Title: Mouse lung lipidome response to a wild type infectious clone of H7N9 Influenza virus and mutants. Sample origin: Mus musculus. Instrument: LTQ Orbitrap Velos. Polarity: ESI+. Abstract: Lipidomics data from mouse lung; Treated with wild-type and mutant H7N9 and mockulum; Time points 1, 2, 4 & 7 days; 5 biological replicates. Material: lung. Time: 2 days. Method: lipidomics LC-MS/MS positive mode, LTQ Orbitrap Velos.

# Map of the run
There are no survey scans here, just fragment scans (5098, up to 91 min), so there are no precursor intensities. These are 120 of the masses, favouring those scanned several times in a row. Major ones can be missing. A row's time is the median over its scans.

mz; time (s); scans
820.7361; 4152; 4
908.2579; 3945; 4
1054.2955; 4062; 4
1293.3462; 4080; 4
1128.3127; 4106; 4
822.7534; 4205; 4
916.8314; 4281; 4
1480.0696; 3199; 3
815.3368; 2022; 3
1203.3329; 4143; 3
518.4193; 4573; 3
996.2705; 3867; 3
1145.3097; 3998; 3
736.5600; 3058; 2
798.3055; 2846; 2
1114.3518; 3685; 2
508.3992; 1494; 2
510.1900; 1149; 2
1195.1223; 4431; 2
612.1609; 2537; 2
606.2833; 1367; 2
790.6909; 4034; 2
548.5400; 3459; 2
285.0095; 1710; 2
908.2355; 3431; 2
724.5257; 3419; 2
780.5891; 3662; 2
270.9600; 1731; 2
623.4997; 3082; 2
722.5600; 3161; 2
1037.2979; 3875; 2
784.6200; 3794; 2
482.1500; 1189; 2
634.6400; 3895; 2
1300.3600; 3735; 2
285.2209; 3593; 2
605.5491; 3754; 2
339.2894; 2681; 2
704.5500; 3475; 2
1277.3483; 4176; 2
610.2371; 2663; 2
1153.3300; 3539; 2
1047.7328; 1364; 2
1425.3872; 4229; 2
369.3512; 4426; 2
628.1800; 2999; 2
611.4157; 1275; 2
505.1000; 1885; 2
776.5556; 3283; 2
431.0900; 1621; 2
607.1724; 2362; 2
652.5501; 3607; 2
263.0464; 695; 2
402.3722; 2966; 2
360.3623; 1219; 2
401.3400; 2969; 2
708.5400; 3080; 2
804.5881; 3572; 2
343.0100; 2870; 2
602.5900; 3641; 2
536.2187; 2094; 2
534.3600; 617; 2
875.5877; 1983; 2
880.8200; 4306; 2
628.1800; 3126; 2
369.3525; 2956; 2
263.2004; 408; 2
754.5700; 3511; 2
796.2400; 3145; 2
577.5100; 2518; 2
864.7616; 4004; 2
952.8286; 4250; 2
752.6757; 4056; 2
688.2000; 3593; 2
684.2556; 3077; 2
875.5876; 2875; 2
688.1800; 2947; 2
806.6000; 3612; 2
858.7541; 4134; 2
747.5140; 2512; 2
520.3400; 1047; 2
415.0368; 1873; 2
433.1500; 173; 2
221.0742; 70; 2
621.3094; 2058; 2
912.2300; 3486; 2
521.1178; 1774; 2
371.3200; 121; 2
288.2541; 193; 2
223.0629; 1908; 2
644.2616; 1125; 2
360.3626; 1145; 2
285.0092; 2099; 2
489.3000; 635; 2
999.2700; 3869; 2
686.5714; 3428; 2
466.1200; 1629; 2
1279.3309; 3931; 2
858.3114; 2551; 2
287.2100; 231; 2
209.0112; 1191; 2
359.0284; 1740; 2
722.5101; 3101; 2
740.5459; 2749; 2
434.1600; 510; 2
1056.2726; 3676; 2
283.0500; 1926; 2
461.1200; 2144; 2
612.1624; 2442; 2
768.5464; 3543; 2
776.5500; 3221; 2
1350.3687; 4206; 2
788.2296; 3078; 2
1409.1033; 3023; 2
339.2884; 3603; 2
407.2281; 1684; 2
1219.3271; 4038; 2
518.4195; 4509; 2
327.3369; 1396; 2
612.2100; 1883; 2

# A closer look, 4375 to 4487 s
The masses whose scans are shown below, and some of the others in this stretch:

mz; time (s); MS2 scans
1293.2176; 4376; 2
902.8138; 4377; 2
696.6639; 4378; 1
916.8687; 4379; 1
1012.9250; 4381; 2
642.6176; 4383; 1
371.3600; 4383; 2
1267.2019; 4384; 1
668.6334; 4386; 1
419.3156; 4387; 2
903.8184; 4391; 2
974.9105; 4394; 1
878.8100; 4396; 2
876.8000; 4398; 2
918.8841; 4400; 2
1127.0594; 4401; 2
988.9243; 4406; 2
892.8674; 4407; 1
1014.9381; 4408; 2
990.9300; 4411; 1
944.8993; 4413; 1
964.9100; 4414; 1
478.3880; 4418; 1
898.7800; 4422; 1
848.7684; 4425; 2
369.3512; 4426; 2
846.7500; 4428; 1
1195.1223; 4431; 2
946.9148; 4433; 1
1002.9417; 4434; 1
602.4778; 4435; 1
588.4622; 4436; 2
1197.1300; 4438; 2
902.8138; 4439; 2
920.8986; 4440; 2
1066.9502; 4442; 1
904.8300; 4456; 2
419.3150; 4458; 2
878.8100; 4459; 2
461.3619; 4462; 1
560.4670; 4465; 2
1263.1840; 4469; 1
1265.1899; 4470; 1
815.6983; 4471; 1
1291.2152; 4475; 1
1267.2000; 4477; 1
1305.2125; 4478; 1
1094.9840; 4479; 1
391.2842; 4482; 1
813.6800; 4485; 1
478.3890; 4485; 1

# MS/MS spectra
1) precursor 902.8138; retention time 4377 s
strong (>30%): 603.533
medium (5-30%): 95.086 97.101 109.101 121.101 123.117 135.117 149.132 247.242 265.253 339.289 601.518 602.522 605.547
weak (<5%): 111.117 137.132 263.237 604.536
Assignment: triacylglycerol; TG 54:3; C57H104O6; [M+NH4]+. Only the total of carbons and double bonds is known.
Annotated peaks:
  95.086 = C7H11+
  97.101 = C7H13+
  109.101 = C8H13+
  111.117 = C8H15+
  121.101 = C9H13+
  123.117 = C9H15+
  135.117 = C10H15+
  149.132 = C11H17+
  247.242 = C18H31+
  265.253 = C18H33O+
  339.289 = C21H39O3+
  601.518 = C39H69O4+
  603.533 = C39H71O4+
  605.547 = C39H73O4+

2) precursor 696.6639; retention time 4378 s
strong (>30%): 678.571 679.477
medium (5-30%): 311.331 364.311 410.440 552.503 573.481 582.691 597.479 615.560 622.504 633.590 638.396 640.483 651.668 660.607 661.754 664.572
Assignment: Tentative composition C47H86NO2+.

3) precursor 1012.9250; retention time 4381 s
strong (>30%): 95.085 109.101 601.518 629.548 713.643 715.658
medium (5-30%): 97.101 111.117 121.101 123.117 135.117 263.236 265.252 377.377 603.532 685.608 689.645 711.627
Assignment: triacylglycerol; TG 62:4; C65H118O6; [M+NH4]+.
Annotated peaks:
  95.085 = C7H11+
  97.101 = C7H13+
  109.101 = C8H13+
  111.117 = C8H15+
  121.101 = C9H13+
  123.117 = C9H15+
  135.117 = C10H15+
  263.236 = C18H31O+
  265.252 = C18H33O+
  377.377 = C26H49O+
  601.518 = C39H69O4+
  603.532 = C39H71O4+
  629.548 = C41H73O4+
  689.645 = C45H85O4+
  711.627 = C47H83O4+
  713.643 = C47H85O4+
  715.658 = C47H87O4+

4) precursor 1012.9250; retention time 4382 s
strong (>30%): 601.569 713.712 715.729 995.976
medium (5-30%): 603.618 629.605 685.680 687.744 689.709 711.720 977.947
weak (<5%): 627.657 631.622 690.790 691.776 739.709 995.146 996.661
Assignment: Ion formula C65H122NO6+; adduct and structure open. This scan alone may not settle the call.

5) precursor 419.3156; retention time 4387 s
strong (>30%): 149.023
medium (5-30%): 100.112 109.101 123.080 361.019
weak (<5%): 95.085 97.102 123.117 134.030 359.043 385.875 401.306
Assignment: Likely formula C26H42O4 ([M+H]+, ion C26H43O4+). Likely class: Benzene and substituted derivatives.
Annotated peaks:
  109.101 = C8H13+
  123.080 = C8H11O+
  123.117 = C9H15+
  149.023 = C8H5O3+

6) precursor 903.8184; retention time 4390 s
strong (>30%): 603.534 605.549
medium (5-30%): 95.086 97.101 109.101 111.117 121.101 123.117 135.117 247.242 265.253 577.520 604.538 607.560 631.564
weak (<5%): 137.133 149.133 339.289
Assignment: Tentative composition C57H108NO6+.

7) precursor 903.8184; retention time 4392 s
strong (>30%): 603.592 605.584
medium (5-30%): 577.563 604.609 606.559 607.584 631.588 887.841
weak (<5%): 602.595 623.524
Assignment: Tentative composition C57H108NO6+. What was isolated is the M+1 isotope of that ion.

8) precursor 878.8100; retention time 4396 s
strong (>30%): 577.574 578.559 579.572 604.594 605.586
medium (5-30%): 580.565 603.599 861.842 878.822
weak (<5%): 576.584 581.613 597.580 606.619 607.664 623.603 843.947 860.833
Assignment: Tentative composition C55H108NO6+.
Annotated peaks:
  579.572 = C38H75O3+
  605.586 = C40H77O3+
  606.619 = C40H80NO2+
  878.822 = C55H108NO6+ (precursor)

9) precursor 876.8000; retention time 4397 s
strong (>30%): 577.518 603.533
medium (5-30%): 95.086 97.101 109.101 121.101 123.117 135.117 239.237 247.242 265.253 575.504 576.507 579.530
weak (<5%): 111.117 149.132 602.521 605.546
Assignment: Level 3: TG 52:2 | C55H102O6 | [M+NH4]+.
Annotated peaks:
  95.086 = C7H11+
  97.101 = C7H13+
  109.101 = C8H13+
  111.117 = C8H15+
  121.101 = C9H13+
  123.117 = C9H15+
  135.117 = C10H15+
  149.132 = C11H17+
  239.237 = C16H31O+
  247.242 = C18H31+
  265.253 = C18H33O+
  575.504 = C37H67O4+
  577.518 = C37H69O4+
  603.533 = C39H71O4+

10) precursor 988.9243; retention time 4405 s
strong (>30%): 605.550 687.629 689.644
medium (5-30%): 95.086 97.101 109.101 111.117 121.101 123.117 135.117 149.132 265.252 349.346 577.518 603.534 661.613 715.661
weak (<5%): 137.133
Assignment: triacylglycerol; TG 60:2; C63H118O6; [M+NH4]+. Sum composition; the individual chains are not resolved.
Annotated peaks:
  95.086 = C7H11+
  97.101 = C7H13+
  109.101 = C8H13+
  111.117 = C8H15+
  121.101 = C9H13+
  123.117 = C9H15+
  135.117 = C10H15+
  137.133 = C10H17+
  149.132 = C11H17+
  265.252 = C18H33O+
  349.346 = C24H45O+
  577.518 = C37H69O4+
  603.534 = C39H71O4+
  605.550 = C39H73O4+
  661.613 = C43H81O4+
  687.629 = C45H83O4+
  689.644 = C45H85O4+
  715.661 = C47H87O4+

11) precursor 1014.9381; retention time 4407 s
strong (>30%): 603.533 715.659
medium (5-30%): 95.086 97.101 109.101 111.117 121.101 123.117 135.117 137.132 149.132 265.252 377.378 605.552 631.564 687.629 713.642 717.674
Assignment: [M+NH4]+ of TG 62:3, C65H120O6 (rule-based lipid annotation).
Annotated peaks:
  95.086 = C7H11+
  97.101 = C7H13+
  109.101 = C8H13+
  111.117 = C8H15+
  121.101 = C9H13+
  123.117 = C9H15+
  135.117 = C10H15+
  137.132 = C10H17+
  149.132 = C11H17+
  265.252 = C18H33O+
  377.378 = C26H49O+
  603.533 = C39H71O4+
  605.552 = C39H73O4+
  631.564 = C41H75O4+
  687.629 = C45H83O4+
  713.642 = C47H85O4+
  715.659 = C47H87O4+
  717.674 = C47H89O4+

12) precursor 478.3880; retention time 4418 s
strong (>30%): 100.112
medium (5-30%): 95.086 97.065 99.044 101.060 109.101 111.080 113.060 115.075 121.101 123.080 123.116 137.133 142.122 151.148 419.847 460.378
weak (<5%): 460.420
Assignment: Level 4: C29H52NO4+.
Annotated peaks:
  95.086 = C7H11+
  97.065 = C6H9O+
  99.044 = C5H7O2+
  100.112 = C6H14N+
  101.060 = C5H9O2+
  109.101 = C8H13+
  111.080 = C7H11O+
  113.060 = C6H9O2+
  115.075 = C6H11O2+
  121.101 = C9H13+
  123.080 = C8H11O+
  123.116 = C9H15+
  137.133 = C10H17+
  142.122 = C8H16NO+
  151.148 = C11H19+
  460.378 = C29H50NO3+ (loss of H2O)

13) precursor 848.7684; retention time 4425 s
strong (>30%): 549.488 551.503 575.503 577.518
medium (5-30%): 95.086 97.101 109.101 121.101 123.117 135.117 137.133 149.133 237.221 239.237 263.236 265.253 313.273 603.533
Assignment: Lipid: TG 50:2 (C53H98O6, [M+NH4]+).
Annotated peaks:
  95.086 = C7H11+
  97.101 = C7H13+
  109.101 = C8H13+
  121.101 = C9H13+
  123.117 = C9H15+
  135.117 = C10H15+
  137.133 = C10H17+
  149.133 = C11H17+
  237.221 = C16H29O+
  239.237 = C16H31O+
  263.236 = C18H31O+
  265.253 = C18H33O+
  313.273 = C19H37O3+
  549.488 = C35H65O4+
  551.503 = C35H67O4+
  575.503 = C37H67O4+
  577.518 = C37H69O4+
  603.533 = C39H71O4+

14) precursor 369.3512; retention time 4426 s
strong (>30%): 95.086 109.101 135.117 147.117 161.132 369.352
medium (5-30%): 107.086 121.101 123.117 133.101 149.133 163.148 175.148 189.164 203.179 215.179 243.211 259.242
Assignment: Ion formula C27H45+; adduct and structure open. Likely class: Steroids and steroid derivatives.
Annotated peaks:
  95.086 = C7H11+
  107.086 = C8H11+
  109.101 = C8H13+
  121.101 = C9H13+
  123.117 = C9H15+
  133.101 = C10H13+
  135.117 = C10H15+
  147.117 = C11H15+
  149.133 = C11H17+
  161.132 = C12H17+
  163.148 = C12H19+
  175.148 = C13H19+
  189.164 = C14H21+
  203.179 = C15H23+
  215.179 = C16H23+
  243.211 = C18H27+
  259.242 = C19H31+
  369.352 = C27H45+ (precursor)

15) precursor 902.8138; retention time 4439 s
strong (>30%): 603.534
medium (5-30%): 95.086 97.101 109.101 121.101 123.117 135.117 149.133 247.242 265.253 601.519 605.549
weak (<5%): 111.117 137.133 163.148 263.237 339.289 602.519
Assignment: [M+NH4]+ of TG 54:3, C57H104O6 (rule-based lipid annotation). Only the total of carbons and double bonds is known.
Annotated peaks:
  95.086 = C7H11+
  97.101 = C7H13+
  109.101 = C8H13+
  111.117 = C8H15+
  121.101 = C9H13+
  123.117 = C9H15+
  135.117 = C10H15+
  149.133 = C11H17+
  247.242 = C18H31+
  265.253 = C18H33O+
  339.289 = C21H39O3+
  601.519 = C39H69O4+
  603.534 = C39H71O4+
  605.549 = C39H73O4+

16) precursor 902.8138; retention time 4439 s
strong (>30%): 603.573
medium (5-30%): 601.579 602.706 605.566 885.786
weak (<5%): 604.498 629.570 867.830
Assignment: Tentative composition C57H108NO6+.
Annotated peaks:
  603.573 = C40H75O3+
  885.786 = C57H105O6+ (loss of NH3)

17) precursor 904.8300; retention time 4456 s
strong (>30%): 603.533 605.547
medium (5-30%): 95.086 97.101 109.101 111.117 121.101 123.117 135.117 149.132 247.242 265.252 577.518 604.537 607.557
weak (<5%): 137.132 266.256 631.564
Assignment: triacylglycerol; TG 54:2; C57H106O6; [M+NH4]+. Sum composition; the individual chains are not resolved.
Annotated peaks:
  95.086 = C7H11+
  97.101 = C7H13+
  109.101 = C8H13+
  111.117 = C8H15+
  121.101 = C9H13+
  123.117 = C9H15+
  135.117 = C10H15+
  137.132 = C10H17+
  149.132 = C11H17+
  247.242 = C18H31+
  265.252 = C18H33O+
  577.518 = C37H69O4+
  603.533 = C39H71O4+
  605.547 = C39H73O4+
  631.564 = C41H75O4+

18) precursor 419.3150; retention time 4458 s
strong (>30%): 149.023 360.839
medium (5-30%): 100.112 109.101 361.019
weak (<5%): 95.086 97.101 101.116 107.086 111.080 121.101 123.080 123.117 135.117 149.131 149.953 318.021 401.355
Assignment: Likely formula C26H42O4 ([M+H]+, ion C26H43O4+). Likely class: Benzene and substituted derivatives.
Annotated peaks:
  109.101 = C8H13+
  123.117 = C9H15+
  149.023 = C8H5O3+

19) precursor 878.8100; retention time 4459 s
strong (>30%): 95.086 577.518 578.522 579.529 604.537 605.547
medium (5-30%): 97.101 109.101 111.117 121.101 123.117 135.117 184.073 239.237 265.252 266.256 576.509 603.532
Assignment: Ion formula C55H108NO6+; adduct and structure open. This scan alone may not settle the call.

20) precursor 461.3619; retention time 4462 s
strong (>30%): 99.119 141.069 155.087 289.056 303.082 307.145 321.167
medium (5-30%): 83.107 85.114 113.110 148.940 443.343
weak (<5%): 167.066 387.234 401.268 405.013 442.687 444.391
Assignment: Ion formula C29H49O4+; adduct and structure open. This scan alone may not settle the call. Much of the strong signal is not assigned to this ion.

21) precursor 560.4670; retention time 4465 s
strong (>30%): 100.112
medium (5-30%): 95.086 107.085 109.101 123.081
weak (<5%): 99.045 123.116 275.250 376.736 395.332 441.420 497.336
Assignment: Ion formula C35H62NO4+; adduct and structure open.
Annotated peaks:
  95.086 = C7H11+
  100.112 = C6H14N+
  107.085 = C8H11+
  109.101 = C8H13+
  123.081 = C8H11O+
  123.116 = C9H15+

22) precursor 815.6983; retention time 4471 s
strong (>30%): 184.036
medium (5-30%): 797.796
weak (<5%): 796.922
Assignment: Ion formula C47H96N2O6P+; adduct and structure open.
Annotated peaks:
  184.036 = C4H11NO5P+

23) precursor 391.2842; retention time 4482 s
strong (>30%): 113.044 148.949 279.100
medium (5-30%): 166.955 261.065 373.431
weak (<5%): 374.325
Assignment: Tentative composition C24H39O4+. This scan alone may not settle the call. Much of the strong signal is not assigned to this ion.

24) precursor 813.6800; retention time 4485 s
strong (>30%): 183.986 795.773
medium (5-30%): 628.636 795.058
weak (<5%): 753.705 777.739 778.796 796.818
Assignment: Tentative composition C47H94N2O6P+. This scan alone may not settle the call.

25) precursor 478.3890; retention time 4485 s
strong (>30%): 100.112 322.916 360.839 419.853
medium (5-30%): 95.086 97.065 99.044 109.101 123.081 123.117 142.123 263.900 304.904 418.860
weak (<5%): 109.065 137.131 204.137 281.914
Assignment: Small ions: 142.123 C8H16NO+, 123.117 C9H15+, 123.081 C8H11O+, 109.101 C8H13+, 100.112 C6H14N+, 97.065 C6H9O+, 95.086 C7H11+. No formula scored well. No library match.

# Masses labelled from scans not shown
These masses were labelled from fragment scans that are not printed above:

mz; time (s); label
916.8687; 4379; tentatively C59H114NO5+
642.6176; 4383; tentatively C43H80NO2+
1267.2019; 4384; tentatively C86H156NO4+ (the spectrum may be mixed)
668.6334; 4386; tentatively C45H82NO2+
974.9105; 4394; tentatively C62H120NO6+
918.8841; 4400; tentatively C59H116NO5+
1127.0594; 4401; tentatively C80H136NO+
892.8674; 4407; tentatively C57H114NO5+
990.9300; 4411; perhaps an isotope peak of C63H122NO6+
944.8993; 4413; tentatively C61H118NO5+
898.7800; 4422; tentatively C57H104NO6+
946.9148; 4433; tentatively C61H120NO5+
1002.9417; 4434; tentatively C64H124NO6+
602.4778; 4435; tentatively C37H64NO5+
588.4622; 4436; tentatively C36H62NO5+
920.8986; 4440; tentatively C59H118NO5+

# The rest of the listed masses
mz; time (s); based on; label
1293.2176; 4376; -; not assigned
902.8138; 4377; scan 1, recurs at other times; TG 54:3, C57H104O6 [M+NH4]+ (perhaps background, or a peak's tail)
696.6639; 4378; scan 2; tentatively C47H86NO2+
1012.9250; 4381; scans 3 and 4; TG 62:4, C65H118O6 [M+NH4]+
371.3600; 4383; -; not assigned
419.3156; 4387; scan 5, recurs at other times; probably C26H42O4 [M+H]+ (perhaps background, or a peak's tail)
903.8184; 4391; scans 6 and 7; perhaps an isotope peak of C57H108NO6+
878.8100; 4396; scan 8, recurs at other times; tentatively C55H108NO6+ (perhaps background, or a peak's tail)
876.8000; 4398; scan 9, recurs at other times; TG 52:2, C55H102O6 [M+NH4]+ (perhaps background, or a peak's tail)
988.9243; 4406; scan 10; TG 60:2, C63H118O6 [M+NH4]+
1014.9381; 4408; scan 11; TG 62:3, C65H120O6 [M+NH4]+
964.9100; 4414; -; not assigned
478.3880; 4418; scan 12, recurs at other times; C29H52NO4+ (perhaps background, or a peak's tail)
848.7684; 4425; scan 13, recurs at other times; TG 50:2, C53H98O6 [M+NH4]+ (perhaps background, or a peak's tail)
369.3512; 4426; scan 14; C27H45+
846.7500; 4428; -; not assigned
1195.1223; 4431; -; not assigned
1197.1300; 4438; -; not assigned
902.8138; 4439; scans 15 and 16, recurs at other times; TG 54:3, C57H104O6 [M+NH4]+ (perhaps background, or a peak's tail)
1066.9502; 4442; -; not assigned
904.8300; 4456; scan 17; TG 54:2, C57H106O6 [M+NH4]+
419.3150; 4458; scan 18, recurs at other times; probably C26H42O4 [M+H]+ (perhaps background, or a peak's tail)
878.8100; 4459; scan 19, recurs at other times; probably C55H108NO6+ (perhaps background, or a peak's tail)
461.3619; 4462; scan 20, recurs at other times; probably C29H49O4+ (the spectrum may be mixed) (perhaps background, or a peak's tail)
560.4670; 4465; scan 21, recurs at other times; C35H62NO4+ (perhaps background, or a peak's tail)
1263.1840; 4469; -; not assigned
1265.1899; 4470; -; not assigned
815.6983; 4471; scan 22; C47H96N2O6P+
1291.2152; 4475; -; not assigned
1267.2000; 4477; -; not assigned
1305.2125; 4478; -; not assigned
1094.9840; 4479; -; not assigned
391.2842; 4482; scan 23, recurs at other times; tentatively C24H39O4+ (the spectrum may be mixed) (perhaps background, or a peak's tail)
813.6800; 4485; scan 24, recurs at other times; tentatively C47H94N2O6P+ (perhaps background, or a peak's tail)
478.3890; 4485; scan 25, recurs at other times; not assigned (perhaps background, or a peak's tail)